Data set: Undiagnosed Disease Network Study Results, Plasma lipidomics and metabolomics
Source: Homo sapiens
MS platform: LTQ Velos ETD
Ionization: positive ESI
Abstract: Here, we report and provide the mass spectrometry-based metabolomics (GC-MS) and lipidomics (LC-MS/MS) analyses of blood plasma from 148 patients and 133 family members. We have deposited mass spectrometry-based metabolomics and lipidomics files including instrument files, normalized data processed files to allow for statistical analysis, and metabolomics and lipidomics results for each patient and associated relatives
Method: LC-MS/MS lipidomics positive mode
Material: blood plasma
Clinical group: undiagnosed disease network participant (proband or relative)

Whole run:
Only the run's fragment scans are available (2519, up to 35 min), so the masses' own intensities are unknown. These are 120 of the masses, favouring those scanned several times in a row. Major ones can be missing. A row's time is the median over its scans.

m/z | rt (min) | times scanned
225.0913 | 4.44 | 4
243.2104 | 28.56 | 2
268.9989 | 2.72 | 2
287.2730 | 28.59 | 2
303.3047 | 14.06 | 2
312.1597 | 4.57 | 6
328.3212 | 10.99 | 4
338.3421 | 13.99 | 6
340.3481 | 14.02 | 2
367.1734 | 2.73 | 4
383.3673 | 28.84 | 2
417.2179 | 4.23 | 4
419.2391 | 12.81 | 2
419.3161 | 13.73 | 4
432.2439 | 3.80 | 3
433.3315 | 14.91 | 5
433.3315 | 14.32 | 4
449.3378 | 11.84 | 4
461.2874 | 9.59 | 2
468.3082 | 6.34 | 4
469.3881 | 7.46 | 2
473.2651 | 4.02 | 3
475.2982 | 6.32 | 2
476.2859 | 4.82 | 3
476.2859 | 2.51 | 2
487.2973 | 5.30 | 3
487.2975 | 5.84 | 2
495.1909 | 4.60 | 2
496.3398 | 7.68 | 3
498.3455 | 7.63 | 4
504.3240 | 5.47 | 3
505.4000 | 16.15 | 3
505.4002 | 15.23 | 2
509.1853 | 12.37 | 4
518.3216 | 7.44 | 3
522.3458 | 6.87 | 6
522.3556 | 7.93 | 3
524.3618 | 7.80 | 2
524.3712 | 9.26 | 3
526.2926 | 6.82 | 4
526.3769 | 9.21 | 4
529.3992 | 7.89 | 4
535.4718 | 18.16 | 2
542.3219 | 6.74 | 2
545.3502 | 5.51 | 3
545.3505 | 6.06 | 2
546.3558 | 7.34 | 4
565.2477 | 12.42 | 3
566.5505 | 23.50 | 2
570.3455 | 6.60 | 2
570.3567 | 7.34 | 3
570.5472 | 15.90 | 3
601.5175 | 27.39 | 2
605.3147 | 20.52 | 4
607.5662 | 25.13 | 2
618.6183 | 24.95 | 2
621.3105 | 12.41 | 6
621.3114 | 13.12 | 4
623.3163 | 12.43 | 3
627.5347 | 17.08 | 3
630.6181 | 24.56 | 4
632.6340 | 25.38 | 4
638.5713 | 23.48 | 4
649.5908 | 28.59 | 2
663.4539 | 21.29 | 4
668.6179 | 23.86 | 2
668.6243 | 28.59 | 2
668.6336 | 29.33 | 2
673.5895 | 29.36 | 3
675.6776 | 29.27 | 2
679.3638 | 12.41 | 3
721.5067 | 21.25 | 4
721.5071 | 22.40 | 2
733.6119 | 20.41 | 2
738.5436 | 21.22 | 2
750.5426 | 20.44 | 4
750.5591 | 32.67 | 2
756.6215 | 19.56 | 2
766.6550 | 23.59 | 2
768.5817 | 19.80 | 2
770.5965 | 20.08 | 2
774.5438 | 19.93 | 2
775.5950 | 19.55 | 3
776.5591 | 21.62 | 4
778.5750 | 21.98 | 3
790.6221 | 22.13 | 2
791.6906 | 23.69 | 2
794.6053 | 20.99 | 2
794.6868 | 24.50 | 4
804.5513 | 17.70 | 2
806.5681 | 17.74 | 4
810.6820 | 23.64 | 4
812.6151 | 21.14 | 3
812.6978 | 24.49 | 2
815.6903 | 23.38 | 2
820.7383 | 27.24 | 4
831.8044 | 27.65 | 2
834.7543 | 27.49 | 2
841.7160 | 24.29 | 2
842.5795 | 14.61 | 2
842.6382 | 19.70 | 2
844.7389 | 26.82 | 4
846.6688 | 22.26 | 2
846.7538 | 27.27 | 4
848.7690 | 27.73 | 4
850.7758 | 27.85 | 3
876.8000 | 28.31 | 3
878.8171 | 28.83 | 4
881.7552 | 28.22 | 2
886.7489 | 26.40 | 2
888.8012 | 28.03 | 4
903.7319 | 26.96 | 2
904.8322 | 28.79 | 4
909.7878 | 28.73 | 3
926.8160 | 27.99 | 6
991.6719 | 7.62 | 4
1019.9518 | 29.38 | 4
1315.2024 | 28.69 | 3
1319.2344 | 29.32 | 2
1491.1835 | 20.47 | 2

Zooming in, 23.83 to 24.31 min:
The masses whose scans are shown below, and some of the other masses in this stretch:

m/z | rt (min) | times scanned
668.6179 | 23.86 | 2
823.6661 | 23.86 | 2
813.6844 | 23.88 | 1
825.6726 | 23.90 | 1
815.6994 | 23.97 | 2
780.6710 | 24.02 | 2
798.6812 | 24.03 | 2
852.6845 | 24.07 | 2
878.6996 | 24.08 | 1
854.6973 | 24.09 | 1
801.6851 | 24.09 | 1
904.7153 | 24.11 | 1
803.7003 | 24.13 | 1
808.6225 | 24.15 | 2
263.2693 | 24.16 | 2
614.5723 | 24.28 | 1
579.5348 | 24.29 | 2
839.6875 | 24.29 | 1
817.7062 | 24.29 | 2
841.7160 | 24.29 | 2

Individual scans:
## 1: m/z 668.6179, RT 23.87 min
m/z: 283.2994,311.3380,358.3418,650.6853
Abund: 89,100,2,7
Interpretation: Ion formula probably C41H82NO5+.

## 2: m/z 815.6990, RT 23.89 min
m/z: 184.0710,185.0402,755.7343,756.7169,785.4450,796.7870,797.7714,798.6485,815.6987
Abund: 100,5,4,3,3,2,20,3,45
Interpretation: Ion formula probably C47H96N2O6P+. Some main peaks are unassigned, so the spectrum may be mixed.

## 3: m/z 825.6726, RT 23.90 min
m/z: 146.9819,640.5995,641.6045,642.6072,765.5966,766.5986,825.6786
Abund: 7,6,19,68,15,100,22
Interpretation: Likely the lipid SM 41:1;O2 (C46H93N2O6P, [M+Na]+). The selected precursor is its M+2 isotope peak.

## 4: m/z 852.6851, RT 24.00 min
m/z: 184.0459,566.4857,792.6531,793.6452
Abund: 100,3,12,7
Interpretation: Ion formula probably C50H95NO7P+. This scan alone may not settle the call.

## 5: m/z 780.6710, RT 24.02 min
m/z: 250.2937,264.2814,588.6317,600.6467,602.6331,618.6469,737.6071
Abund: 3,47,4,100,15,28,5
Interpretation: Tentatively the lipid HexCer 41:1;O2 (C47H91NO8, [M+H-H2O]+). This scan alone may not settle the call.
Peaks: 600.6467 = C42H82N+ (loss of C5H8O7)

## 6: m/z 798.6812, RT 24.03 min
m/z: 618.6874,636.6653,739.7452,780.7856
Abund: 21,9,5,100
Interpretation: Composition C47H92NO8+; not identified further. This scan alone may not settle the call. Some main peaks are unassigned, so the spectrum may be mixed.

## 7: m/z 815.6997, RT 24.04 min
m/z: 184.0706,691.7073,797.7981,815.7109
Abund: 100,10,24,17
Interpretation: Composition C47H96N2O6P+; not identified further.

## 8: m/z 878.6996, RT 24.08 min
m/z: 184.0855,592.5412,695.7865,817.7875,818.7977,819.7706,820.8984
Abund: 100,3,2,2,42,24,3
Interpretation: Ion formula probably C52H97NO7P+. This scan alone may not settle the call.

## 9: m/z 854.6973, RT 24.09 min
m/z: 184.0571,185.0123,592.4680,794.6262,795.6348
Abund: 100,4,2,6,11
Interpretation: Ion formula probably C50H97NO7P+. This scan alone may not settle the call.

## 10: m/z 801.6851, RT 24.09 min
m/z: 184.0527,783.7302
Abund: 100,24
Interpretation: Ion formula probably C46H94N2O6P+.

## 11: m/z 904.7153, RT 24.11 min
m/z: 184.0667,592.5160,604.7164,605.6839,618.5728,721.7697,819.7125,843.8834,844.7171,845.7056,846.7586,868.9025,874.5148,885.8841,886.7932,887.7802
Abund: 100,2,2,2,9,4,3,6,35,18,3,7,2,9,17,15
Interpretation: Ion formula probably C54H99NO7P+. This scan alone may not settle the call.

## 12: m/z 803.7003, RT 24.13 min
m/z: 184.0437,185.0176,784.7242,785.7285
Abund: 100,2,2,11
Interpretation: Likely formula C46H95N2O6P ([M+H]+, ion C46H96N2O6P+). Likely class: Sphingolipids. This scan alone may not settle the call.

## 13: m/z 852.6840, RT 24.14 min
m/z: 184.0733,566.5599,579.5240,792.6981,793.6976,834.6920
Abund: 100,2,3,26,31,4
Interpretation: ether phosphatidylcholine; PC O-42:4; C50H94NO7P; [M+H]+. Sum composition; the individual chains are not resolved.
Peaks: 184.0733 = C5H15NO4P+

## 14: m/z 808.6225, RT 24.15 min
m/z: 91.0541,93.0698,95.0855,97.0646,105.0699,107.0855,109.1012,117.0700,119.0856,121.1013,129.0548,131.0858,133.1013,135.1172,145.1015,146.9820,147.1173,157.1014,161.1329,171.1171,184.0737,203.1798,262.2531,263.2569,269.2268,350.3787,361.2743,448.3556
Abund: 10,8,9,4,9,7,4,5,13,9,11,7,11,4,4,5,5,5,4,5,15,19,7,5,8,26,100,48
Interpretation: Composition C47H87NO7P+; not identified further.
Peaks: 91.0541 = C7H7+ | 93.0698 = C7H9+ | 95.0855 = C7H11+ | 105.0699 = C8H9+ | 107.0855 = C8H11+ | 109.1012 = C8H13+ | 117.0700 = C9H9+ | 119.0856 = C9H11+ | 121.1013 = C9H13+ | 129.0548 = C6H9O3+ | 131.0858 = C10H11+ | 133.1013 = C10H13+ | 135.1172 = C10H15+ | 145.1015 = C11H13+ | 147.1173 = C11H15+ | 157.1014 = C12H13+ | 171.1171 = C13H15+ | 184.0737 = C5H15NO4P+ | 203.1798 = C15H23+ | 262.2531 = C18H32N+ | 269.2268 = C20H29+ | 350.3787 = C24H48N+ | 361.2743 = C23H37O3+ | 448.3556 = C24H51NO4P+

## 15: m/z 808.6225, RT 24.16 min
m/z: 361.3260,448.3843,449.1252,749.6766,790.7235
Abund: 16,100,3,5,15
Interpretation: Composition C47H87NO7P+; not identified further. Likely class: Glycerophospholipids. This scan alone may not settle the call.

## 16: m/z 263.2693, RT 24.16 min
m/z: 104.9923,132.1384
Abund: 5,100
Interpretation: Ion formula probably C14H35N2O2+.
Peaks: 132.1384 = C7H18NO+ (loss of C7H17NO)

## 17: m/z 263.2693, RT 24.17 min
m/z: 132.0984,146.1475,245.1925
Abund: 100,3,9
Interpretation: Ion formula probably C14H35N2O2+. This scan alone may not settle the call. Some main peaks are unassigned, so the spectrum may be mixed.

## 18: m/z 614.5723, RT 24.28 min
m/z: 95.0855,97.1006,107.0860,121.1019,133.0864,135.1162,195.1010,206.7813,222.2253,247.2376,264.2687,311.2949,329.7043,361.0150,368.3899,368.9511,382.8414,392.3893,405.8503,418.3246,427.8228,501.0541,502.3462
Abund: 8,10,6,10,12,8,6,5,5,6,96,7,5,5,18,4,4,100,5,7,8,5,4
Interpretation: Ion formula probably C37H76NO5+.
Peaks: 95.0855 = C7H11+ | 97.1006 = C7H13+ | 107.0860 = C8H11+ | 121.1019 = C9H13+ | 135.1162 = C10H15+ | 195.1010 = C11H15O3+ | 264.2687 = C18H34N+ | 311.2949 = C20H39O2+ | 368.3899 = C24H50NO+

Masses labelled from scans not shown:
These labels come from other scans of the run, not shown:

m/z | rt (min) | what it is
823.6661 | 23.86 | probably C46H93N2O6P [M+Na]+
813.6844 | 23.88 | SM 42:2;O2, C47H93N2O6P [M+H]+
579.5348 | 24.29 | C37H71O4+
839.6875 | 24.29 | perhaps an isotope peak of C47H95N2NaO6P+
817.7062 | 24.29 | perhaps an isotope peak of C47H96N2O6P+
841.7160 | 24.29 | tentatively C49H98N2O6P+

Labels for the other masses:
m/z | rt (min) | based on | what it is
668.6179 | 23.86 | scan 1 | tentatively C41H82NO5+
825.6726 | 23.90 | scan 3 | perhaps an isotope peak of C46H93N2NaO6P+
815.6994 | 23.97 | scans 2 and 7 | tentatively C47H96N2O6P+ (the spectrum may be mixed)
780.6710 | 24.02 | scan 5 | tentatively HexCer 41:1;O2, C47H91NO8 [M+H-H2O]+
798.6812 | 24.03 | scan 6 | probably C47H92NO8+ (the spectrum may be mixed)
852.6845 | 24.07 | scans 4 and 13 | PC O-42:4, C50H94NO7P [M+H]+
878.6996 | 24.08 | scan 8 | tentatively C52H97NO7P+
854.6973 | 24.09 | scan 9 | tentatively C50H97NO7P+
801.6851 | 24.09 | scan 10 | tentatively C46H94N2O6P+
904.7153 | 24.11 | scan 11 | tentatively C54H99NO7P+
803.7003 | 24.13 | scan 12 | probably C46H95N2O6P [M+H]+
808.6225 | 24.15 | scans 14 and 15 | C47H87NO7P+
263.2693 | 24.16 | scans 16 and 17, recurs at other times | tentatively C14H35N2O2+ (perhaps background, or a peak's tail)
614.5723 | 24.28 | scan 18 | tentatively C37H76NO5+